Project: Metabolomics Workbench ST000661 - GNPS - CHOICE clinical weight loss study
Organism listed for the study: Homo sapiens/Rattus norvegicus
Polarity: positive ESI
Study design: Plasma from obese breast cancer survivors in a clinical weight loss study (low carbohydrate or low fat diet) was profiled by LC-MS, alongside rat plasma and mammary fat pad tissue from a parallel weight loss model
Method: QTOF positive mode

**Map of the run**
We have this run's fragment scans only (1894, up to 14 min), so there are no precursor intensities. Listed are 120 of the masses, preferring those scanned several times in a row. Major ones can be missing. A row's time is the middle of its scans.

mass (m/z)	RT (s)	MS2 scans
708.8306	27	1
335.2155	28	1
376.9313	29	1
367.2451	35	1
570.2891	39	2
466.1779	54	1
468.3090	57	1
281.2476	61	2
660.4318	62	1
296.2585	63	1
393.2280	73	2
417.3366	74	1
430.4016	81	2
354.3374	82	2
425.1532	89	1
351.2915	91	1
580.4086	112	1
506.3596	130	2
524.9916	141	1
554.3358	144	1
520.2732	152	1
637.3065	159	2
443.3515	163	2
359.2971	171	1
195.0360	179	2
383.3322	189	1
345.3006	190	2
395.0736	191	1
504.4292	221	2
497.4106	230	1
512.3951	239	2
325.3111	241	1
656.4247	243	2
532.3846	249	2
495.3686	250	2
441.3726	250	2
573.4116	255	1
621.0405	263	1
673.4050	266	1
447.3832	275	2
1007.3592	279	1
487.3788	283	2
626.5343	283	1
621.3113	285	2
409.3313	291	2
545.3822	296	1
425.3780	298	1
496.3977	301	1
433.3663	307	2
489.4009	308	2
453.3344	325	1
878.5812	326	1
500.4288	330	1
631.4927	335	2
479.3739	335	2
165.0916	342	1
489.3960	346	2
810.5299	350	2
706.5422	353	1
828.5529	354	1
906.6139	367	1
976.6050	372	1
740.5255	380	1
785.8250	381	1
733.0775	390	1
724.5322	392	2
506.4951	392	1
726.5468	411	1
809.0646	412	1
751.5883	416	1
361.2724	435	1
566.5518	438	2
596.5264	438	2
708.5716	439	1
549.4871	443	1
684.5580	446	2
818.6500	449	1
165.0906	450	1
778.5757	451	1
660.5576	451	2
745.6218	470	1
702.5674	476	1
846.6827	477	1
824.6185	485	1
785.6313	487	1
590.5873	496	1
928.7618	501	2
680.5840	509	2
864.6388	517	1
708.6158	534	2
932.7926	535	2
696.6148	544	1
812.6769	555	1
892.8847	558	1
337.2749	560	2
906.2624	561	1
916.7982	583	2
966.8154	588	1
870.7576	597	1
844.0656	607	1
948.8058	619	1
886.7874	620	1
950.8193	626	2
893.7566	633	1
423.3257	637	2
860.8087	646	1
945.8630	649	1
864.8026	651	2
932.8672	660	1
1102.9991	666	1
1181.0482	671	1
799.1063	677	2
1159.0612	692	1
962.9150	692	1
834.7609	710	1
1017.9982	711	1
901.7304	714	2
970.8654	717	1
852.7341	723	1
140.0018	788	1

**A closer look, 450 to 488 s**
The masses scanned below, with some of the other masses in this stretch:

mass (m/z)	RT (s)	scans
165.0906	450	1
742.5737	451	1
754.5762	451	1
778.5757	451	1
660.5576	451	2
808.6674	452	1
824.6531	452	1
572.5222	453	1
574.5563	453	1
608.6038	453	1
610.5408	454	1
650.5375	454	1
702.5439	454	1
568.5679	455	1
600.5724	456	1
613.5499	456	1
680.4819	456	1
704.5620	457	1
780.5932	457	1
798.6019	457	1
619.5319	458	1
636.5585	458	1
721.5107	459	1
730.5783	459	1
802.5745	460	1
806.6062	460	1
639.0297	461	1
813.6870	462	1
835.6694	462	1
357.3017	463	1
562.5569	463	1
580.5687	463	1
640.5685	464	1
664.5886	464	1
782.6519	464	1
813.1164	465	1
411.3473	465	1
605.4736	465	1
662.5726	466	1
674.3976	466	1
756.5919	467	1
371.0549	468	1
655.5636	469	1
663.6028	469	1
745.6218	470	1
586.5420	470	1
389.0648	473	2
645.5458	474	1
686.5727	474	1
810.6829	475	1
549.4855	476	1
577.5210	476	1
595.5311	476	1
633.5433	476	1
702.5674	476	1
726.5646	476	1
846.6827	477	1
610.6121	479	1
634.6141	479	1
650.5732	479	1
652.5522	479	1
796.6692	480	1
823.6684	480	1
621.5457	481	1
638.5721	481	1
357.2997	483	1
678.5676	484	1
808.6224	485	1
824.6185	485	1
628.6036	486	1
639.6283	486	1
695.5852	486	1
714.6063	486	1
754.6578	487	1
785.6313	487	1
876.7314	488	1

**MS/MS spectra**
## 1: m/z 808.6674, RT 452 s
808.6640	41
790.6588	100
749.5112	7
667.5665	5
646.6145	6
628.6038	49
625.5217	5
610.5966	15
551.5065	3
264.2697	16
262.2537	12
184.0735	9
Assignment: Ion C48H90NO8+, likely [M+H]+ of C48H89NO8; structure open. Estimated probability 0.98. Class: Sphingolipids.
Annotated peaks:
- m/z 262.2537 C18H32N+
- m/z 264.2697 C18H34N+
- m/z 610.5966 C42H76NO+
- m/z 628.6038 C42H78NO2+
- m/z 646.6145 C42H80NO3+
- m/z 790.6588 C48H88NO7+
- m/z 808.6640 C48H90NO8+ precursor

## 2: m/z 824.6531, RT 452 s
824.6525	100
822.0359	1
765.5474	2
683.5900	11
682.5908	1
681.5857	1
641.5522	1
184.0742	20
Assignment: ether phosphatidylcholine; PC O-40:4; C48H90NO7P; [M+H]+. Sum composition; the individual chains are not resolved.
Annotated peaks:
- m/z 184.0742 C5H15NO4P+
- m/z 641.5522 C42H73O4+
- m/z 682.5908 C41H81NO4P+
- m/z 824.6525 C48H91NO7P+ precursor

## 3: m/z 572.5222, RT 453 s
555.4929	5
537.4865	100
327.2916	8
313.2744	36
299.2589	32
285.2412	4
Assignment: Best ion formula, uncertain: C34H70NO5+.
Annotated peaks:
- m/z 299.2589 C18H35O3+
- m/z 313.2744 C19H37O3+
- m/z 327.2916 C20H39O3+
- m/z 537.4865 C34H65O4+

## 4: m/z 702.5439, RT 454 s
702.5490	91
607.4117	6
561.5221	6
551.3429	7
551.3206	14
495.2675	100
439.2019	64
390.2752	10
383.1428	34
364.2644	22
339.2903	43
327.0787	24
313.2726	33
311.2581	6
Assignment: The ion is C39H77NO7P+.

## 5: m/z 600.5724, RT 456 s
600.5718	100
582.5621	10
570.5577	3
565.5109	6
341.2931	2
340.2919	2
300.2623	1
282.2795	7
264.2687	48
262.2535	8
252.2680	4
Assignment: Lipid: Cer 18:1;O2/22:2 (C40H75NO3, [M+H-H2O]+). Double-bond positions are not determined.
Annotated peaks:
- m/z 252.2680 C17H34N+
- m/z 262.2535 C18H32N+
- m/z 264.2687 C18H34N+
- m/z 282.2795 C18H36NO+
- m/z 582.5621 C40H72NO+
- m/z 600.5718 C40H74NO2+ precursor

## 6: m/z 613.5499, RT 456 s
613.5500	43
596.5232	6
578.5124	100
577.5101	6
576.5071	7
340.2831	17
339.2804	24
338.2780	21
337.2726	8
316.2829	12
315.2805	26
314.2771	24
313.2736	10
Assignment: Best ion formula, uncertain: C36H73N2O5+. Estimated probability 0.59.
Annotated peaks:
- m/z 313.2736 C19H37O3+
- m/z 315.2805 C21H35N2+
- m/z 340.2831 C20H38NO3+
- m/z 578.5124 C36H68NO4+
- m/z 596.5232 C36H70NO5+
- m/z 613.5500 C36H73N2O5+ precursor

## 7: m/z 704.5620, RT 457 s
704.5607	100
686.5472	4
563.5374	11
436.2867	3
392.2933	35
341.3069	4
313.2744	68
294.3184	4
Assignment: Level 3: C39H78NO7P | [M+H]+ | PE O-34:1 or isomer. Only the total of carbons and double bonds is known. Belongs to ether phosphatidylethanolamine.
Annotated peaks:
- m/z 313.2744 C19H37O3+
- m/z 341.3069 C21H41O3+
- m/z 392.2933 C20H43NO4P+
- m/z 704.5607 C39H79NO7P+ precursor

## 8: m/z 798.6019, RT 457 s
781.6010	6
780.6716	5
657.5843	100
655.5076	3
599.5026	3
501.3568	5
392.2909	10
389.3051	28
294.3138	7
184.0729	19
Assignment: The ion is C45H85NO8P+. Estimated probability 1.00. Class: Glycerophospholipids.
Annotated peaks:
- m/z 184.0729 C5H15NO4P+
- m/z 389.3051 C25H41O3+
- m/z 392.2909 C20H43NO4P+
- m/z 501.3568 C24H54O8P+
- m/z 657.5843 C43H77O4+

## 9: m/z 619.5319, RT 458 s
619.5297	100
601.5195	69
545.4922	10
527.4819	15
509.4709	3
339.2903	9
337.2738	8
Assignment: The ion is C39H71O5+. Estimated probability 1.00. Class: Glycerolipids.
Annotated peaks:
- m/z 337.2738 C21H37O3+
- m/z 339.2903 C21H39O3+
- m/z 509.4709 C36H61O+
- m/z 527.4819 C36H63O2+
- m/z 545.4922 C36H65O3+
- m/z 601.5195 C39H69O4+
- m/z 619.5297 C39H71O5+ precursor

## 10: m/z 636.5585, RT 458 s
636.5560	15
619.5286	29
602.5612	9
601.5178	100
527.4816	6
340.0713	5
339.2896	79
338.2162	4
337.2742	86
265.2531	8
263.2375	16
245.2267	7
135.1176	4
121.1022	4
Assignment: The fragments point to diacylglycerol: DG 18:1_18:2, C39H70O5, [M+NH4]+.
Annotated peaks:
- m/z 121.1022 C9H13+
- m/z 135.1176 C10H15+
- m/z 245.2267 C18H29+
- m/z 263.2375 C18H31O+
- m/z 265.2531 C18H33O+
- m/z 337.2742 C21H37O3+
- m/z 339.2896 C21H39O3+
- m/z 527.4816 C36H63O2+
- m/z 601.5178 C39H69O4+
- m/z 619.5286 C39H71O5+
- m/z 636.5560 C39H74NO5+ precursor

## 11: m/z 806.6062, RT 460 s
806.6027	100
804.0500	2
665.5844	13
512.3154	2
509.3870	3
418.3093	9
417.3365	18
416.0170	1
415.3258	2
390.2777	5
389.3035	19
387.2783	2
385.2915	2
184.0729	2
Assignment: The ion is C47H85NO7P+. Estimated probability 0.99. Class: Glycerophospholipids.
Annotated peaks:
- m/z 184.0729 C5H15NO4P+
- m/z 385.2915 C29H37+
- m/z 389.3035 C25H41O3+
- m/z 415.3258 C30H41N+•
- m/z 417.3365 C27H45O3+
- m/z 512.3154 C27H47NO6P+
- m/z 806.6027 C47H85NO7P+ precursor

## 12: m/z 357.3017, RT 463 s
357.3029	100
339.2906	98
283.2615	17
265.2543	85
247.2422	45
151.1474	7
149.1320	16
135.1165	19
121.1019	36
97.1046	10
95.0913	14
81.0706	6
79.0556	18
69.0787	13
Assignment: [M+H]+ of MG 18:1, C21H40O4. Estimated probability 0.94.
Annotated peaks:
- m/z 81.0706 C6H9+
- m/z 121.1019 C9H13+
- m/z 135.1165 C10H15+
- m/z 149.1320 C11H17+
- m/z 151.1474 C11H19+
- m/z 247.2422 C18H31+
- m/z 265.2543 C18H33O+
- m/z 339.2906 C21H39O3+
- m/z 357.3029 C21H41O4+ precursor

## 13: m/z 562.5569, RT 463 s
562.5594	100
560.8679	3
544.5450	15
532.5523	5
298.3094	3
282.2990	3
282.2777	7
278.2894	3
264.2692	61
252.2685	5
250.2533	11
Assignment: The ion is C37H72NO2+. Estimated probability 1.00. Class: Sphingolipids.
Annotated peaks:
- m/z 250.2533 C17H32N+
- m/z 252.2685 C17H34N+
- m/z 264.2692 C18H34N+
- m/z 298.3094 C19H40NO+
- m/z 544.5450 C37H70NO+
- m/z 562.5594 C37H72NO2+ precursor

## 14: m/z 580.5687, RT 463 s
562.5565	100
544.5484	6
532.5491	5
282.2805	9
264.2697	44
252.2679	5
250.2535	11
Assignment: Level 3: Cer 18:1;O2/19:0 | C37H73NO3 | [M+H]+.
Annotated peaks:
- m/z 250.2535 C17H32N+
- m/z 252.2679 C17H34N+
- m/z 264.2697 C18H34N+
- m/z 282.2805 C18H36NO+
- m/z 532.5491 C36H70NO+
- m/z 544.5484 C37H70NO+
- m/z 562.5565 C37H72NO2+

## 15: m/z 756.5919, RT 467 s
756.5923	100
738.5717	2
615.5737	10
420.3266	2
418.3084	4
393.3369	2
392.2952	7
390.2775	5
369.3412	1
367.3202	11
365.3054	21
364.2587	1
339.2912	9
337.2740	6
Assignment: [M+H]+ of PE O-38:3, C43H82NO7P. Estimated probability 0.97.
Annotated peaks:
- m/z 337.2740 C21H37O3+
- m/z 339.2912 C21H39O3+
- m/z 365.3054 C23H41O3+
- m/z 367.3202 C23H43O3+
- m/z 393.3369 C25H45O3+
- m/z 418.3084 C22H45NO4P+
- m/z 420.3266 C22H47NO4P+
- m/z 615.5737 C41H75O3+
- m/z 756.5923 C43H83NO7P+ precursor

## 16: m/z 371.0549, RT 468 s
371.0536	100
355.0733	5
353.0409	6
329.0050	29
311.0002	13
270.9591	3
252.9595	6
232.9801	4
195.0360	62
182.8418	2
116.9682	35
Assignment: Reads as metal adduct ion. Estimated probability 0.78.

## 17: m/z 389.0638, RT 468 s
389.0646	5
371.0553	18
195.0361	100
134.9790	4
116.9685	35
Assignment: The ion at 195.0361 would be the monomer if this is a proton-bound dimer. Formula: undetermined. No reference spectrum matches.

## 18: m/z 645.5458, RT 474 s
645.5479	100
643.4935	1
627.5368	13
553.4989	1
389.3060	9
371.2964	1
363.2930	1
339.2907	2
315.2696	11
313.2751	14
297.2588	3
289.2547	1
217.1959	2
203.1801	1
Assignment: Ion C41H73O5+, likely [M+H]+ of C41H72O5; structure open. Estimated probability 0.92. Class: Glycerolipids.
Annotated peaks:
- m/z 203.1801 C15H23+
- m/z 217.1959 C16H25+
- m/z 289.2547 C20H33O+
- m/z 297.2588 C22H33+
- m/z 313.2751 C19H37O3+
- m/z 315.2696 C22H35O+
- m/z 339.2907 C21H39O3+
- m/z 371.2964 C25H39O2+
- m/z 389.3060 C25H41O3+
- m/z 553.4989 C38H65O2+
- m/z 627.5368 C41H71O4+
- m/z 645.5479 C41H73O5+ precursor

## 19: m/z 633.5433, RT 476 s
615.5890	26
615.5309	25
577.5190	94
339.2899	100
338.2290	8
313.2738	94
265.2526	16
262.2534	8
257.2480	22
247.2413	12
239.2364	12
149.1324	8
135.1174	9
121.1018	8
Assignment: Mass differences fit H2O to 615.5309. Ranked ion formulas (unconfirmed): C35H73N2O7+, score 0.86; C38H74NaO5+, score 0.12. If right, neutral C35H72N2O7, [M+H]+. Under C35H73N2O7+: fragment formulas: 615.5309 C35H71N2O6+, 577.5190 C32H69N2O6+, 339.2899 C21H39O3+, 313.2738 C19H37O3+, 265.2526 C18H33O+, 262.2534 C18H32N+, 257.2480 C16H33O2+, 247.2413 C18H31+, 239.2364 C16H31O+, 149.1324 C11H17+, 135.1174 C10H15+, 121.1018 C9H13+. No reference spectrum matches.

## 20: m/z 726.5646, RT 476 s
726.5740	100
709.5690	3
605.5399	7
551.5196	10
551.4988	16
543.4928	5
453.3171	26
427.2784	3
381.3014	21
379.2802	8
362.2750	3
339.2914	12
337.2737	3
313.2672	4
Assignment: Formula: undetermined. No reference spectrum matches.

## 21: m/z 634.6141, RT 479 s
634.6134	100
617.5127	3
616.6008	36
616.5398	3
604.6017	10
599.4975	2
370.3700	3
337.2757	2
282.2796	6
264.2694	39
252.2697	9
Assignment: ceramide; Cer 18:1;O2/23:1; C41H79NO3; [M+H]+. Double-bond positions are not determined.
Annotated peaks:
- m/z 252.2697 C17H34N+
- m/z 264.2694 C18H34N+
- m/z 282.2796 C18H36NO+
- m/z 337.2757 C21H37O3+
- m/z 370.3700 C23H48NO2+
- m/z 604.6017 C40H78NO2+
- m/z 616.6008 C41H78NO2+
- m/z 634.6134 C41H80NO3+ precursor

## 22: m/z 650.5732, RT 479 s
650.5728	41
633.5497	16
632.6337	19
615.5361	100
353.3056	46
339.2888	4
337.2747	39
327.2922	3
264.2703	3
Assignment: The fragments point to diacylglycerol: DG 18:2_19:1, C40H72O5, [M+NH4]+.
Annotated peaks:
- m/z 337.2747 C21H37O3+
- m/z 339.2888 C21H39O3+
- m/z 353.3056 C22H41O3+
- m/z 615.5361 C40H71O4+
- m/z 633.5497 C40H73O5+
- m/z 650.5728 C40H76NO5+ precursor

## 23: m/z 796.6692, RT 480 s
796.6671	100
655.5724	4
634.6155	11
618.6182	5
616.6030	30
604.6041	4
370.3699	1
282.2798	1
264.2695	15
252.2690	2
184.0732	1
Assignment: Level 3: HexCer 18:1;O2/23:1 | C47H89NO8 | [M+H]+. Double-bond positions are not determined.
Annotated peaks:
- m/z 252.2690 C17H34N+
- m/z 264.2695 C18H34N+
- m/z 282.2798 C18H36NO+
- m/z 604.6041 C40H78NO2+
- m/z 616.6030 C41H78NO2+
- m/z 618.6182 C41H80NO2+
- m/z 634.6155 C41H80NO3+
- m/z 796.6671 C47H90NO8+ precursor

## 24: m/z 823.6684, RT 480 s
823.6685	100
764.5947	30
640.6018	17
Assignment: [M+Na]+ of SM 41:1;O2, C46H93N2O6P. Estimated probability 0.93.
Annotated peaks:
- m/z 764.5947 C43H84NNaO6P+
- m/z 823.6685 C46H93N2NaO6P+ precursor

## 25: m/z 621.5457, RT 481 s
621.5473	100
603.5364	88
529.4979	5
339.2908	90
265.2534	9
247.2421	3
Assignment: The ion is C39H73O5+. Estimated probability 1.00. Class: Glycerolipids.
Annotated peaks:
- m/z 265.2534 C18H33O+
- m/z 339.2908 C21H39O3+
- m/z 529.4979 C36H65O2+
- m/z 603.5364 C39H71O4+
- m/z 621.5473 C39H73O5+ precursor

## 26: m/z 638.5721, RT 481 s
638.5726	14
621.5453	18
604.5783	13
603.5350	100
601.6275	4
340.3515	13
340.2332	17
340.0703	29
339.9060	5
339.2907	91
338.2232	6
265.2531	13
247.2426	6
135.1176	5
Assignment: Fragments are those of a diacylglycerol. Mass fits DG 18:1_18:1, C39H72O5, as [M+NH4]+. Double-bond positions are not determined.
Annotated peaks:
- m/z 135.1176 C10H15+
- m/z 247.2426 C18H31+
- m/z 265.2531 C18H33O+
- m/z 339.2907 C21H39O3+
- m/z 603.5350 C39H71O4+
- m/z 621.5453 C39H73O5+
- m/z 638.5726 C39H76NO5+ precursor

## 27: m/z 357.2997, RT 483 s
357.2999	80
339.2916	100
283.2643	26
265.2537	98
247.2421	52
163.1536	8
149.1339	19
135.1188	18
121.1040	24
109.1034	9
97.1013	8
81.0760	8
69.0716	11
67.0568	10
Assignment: [M+H]+ of MG 18:1, C21H40O4; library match, given at the level the spectrum supports. (monoacylglycerol).
Annotated peaks:
- m/z 97.1013 C7H13+
- m/z 247.2421 C18H31+
- m/z 265.2537 C18H33O+
- m/z 283.2643 C18H35O2+
- m/z 339.2916 C21H39O3+
- m/z 357.2999 C21H41O4+ precursor

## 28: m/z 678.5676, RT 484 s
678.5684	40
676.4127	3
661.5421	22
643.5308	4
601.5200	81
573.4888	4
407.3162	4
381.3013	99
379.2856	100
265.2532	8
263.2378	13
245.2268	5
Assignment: Best ion formula, uncertain: C41H76NO6+.
Annotated peaks:
- m/z 245.2268 C18H29+
- m/z 263.2378 C18H31O+
- m/z 265.2532 C18H33O+
- m/z 379.2856 C23H39O4+
- m/z 381.3013 C23H41O4+
- m/z 407.3162 C25H43O4+
- m/z 601.5200 C39H69O4+
- m/z 643.5308 C41H71O5+
- m/z 661.5421 C41H73O6+
- m/z 678.5684 C41H76NO6+ precursor

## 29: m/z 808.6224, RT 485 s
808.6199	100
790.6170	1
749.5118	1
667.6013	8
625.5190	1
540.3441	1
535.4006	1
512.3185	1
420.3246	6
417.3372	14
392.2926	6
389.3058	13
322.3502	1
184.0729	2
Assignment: The ion is C47H87NO7P+. Estimated probability 0.99. Class: Glycerophospholipids.
Annotated peaks:
- m/z 184.0729 C5H15NO4P+
- m/z 389.3058 C25H41O3+
- m/z 392.2926 C20H43NO4P+
- m/z 417.3372 C27H45O3+
- m/z 540.3441 C29H51NO6P+
- m/z 667.6013 C45H79O3+
- m/z 790.6170 C47H85NO6P+
- m/z 808.6199 C47H87NO7P+ precursor

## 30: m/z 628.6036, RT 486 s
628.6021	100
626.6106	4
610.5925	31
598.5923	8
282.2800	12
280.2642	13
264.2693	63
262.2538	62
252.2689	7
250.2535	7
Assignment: The ion is C42H78NO2+. Estimated probability 0.99. Class: Sphingolipids.
Annotated peaks:
- m/z 250.2535 C17H32N+
- m/z 252.2689 C17H34N+
- m/z 262.2538 C18H32N+
- m/z 264.2693 C18H34N+
- m/z 280.2642 C18H34NO+
- m/z 282.2800 C18H36NO+
- m/z 598.5923 C41H76NO+
- m/z 610.5925 C42H76NO+
- m/z 628.6021 C42H78NO2+ precursor

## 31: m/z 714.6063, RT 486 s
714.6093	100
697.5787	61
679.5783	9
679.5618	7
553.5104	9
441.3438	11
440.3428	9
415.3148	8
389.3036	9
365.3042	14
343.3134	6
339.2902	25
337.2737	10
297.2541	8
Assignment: DG 42:6, C45H76O5, [M+NH4]+; diacylglycerol by its class-specific fragments.
Annotated peaks:
- m/z 337.2737 C21H37O3+
- m/z 339.2902 C21H39O3+
- m/z 365.3042 C23H41O3+
- m/z 389.3036 C25H41O3+
- m/z 697.5787 C45H77O5+
- m/z 714.6093 C45H80NO5+ precursor

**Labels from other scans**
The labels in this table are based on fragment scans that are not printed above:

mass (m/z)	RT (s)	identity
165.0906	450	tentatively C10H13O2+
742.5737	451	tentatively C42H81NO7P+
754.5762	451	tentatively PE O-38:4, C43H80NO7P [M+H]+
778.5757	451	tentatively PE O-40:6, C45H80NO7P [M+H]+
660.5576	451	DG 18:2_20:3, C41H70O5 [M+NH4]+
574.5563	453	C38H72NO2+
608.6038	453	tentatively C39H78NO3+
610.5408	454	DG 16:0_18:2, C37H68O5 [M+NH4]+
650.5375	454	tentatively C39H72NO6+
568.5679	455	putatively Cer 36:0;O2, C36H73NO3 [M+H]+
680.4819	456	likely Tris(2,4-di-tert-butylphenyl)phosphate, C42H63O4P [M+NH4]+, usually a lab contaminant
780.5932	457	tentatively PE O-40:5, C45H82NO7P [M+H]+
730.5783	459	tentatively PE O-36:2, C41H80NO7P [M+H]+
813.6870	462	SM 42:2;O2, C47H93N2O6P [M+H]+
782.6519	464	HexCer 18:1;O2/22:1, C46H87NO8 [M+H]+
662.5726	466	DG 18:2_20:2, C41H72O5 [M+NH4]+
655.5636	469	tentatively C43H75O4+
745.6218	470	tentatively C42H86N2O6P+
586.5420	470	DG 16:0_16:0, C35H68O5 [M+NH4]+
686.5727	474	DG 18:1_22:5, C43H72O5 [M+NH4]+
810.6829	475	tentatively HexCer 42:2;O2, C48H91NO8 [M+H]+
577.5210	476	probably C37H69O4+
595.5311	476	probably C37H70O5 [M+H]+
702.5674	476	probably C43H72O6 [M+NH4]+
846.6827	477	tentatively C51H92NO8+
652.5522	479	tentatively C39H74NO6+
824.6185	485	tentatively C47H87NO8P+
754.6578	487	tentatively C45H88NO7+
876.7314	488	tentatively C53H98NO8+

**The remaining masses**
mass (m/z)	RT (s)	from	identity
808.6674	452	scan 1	probably C48H89NO8 [M+H]+
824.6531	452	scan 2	PC O-40:4, C48H90NO7P [M+H]+
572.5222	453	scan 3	tentatively C34H70NO5+
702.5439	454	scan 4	probably C39H77NO7P+
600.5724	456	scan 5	Cer 18:1;O2/22:2, C40H75NO3 [M+H-H2O]+
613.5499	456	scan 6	tentatively C36H73N2O5+
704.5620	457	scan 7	tentatively PE O-34:1 or an isomer, C39H78NO7P [M+H]+
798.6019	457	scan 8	C45H85NO8P+
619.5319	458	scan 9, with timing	probably [M+H]+ of the molecule that gives 636.5585 (DG 18:1_18:2)
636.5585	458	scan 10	DG 18:1_18:2, C39H70O5 [M+NH4]+
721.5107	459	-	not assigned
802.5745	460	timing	probably [M+Na]+ of the molecule that gives 780.5932 (tentatively PE O-40:5)
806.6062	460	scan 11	C47H85NO7P+
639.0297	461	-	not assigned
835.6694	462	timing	probably [M+Na]+ of the molecule that gives 813.6870 (SM 42:2;O2)
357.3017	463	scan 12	MG 18:1, C21H40O4 [M+H]+
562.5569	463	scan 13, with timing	probably [M+H-H2O]+ of the molecule that gives 580.5687 (Cer 18:1;O2/19:0)
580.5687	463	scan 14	Cer 18:1;O2/19:0, C37H73NO3 [M+H]+
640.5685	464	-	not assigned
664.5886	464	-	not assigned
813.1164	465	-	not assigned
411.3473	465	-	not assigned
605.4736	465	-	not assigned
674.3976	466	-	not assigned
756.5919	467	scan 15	PE O-38:3, C43H82NO7P [M+H]+
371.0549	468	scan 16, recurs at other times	probably a metal adduct ion (perhaps background, or a peak's tail)
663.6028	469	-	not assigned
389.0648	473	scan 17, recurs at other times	not assigned (perhaps background, or a peak's tail)
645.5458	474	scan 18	probably C41H72O5 [M+H]+
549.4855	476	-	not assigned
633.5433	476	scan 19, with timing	probably [M+H]+ of the molecule that gives 650.5732 (DG 18:2_19:1)
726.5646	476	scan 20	not assigned
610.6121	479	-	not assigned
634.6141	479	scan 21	Cer 18:1;O2/23:1, C41H79NO3 [M+H]+
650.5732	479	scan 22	DG 18:2_19:1, C40H72O5 [M+NH4]+
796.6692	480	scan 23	HexCer 18:1;O2/23:1, C47H89NO8 [M+H]+
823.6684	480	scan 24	SM 41:1;O2, C46H93N2O6P [M+Na]+
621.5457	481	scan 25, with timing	probably [M+H]+ of the molecule that gives 638.5721 (DG 18:1_18:1)
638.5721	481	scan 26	DG 18:1_18:1, C39H72O5 [M+NH4]+
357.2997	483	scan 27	putatively MG 18:1, C21H40O4 [M+H]+
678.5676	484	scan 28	tentatively C41H76NO6+
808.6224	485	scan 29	C47H87NO7P+
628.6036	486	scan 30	C42H78NO2+
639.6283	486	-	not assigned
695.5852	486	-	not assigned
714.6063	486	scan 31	DG 42:6, C45H76O5 [M+NH4]+
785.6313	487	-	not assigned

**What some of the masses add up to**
- At 457 s, 2 masses probably come from one molecule, tentatively PE O-40:5 (C45H82NO7P): 780.5932 [M+H]+ and 802.5745 [M+Na]+.
- At 458 s, 2 masses probably come from one molecule, DG 18:1_18:2 (C39H70O5): 636.5585 [M+NH4]+ and 619.5319 [M+H]+.
- At 462 s, 2 masses probably come from one molecule, SM 42:2;O2 (C47H93N2O6P): 813.6870 [M+H]+ and 835.6694 [M+Na]+.
- At 463 s, 2 masses probably come from one molecule, Cer 18:1;O2/19:0 (C37H73NO3): 580.5687 [M+H]+ and 562.5569 [M+H-H2O]+.
- At 479 s, 2 masses probably come from one molecule, DG 18:2_19:1 (C40H72O5): 650.5732 [M+NH4]+ and 633.5433 [M+H]+.
- At 481 s, 2 masses probably come from one molecule, DG 18:1_18:1 (C39H72O5): 638.5721 [M+NH4]+ and 621.5457 [M+H]+.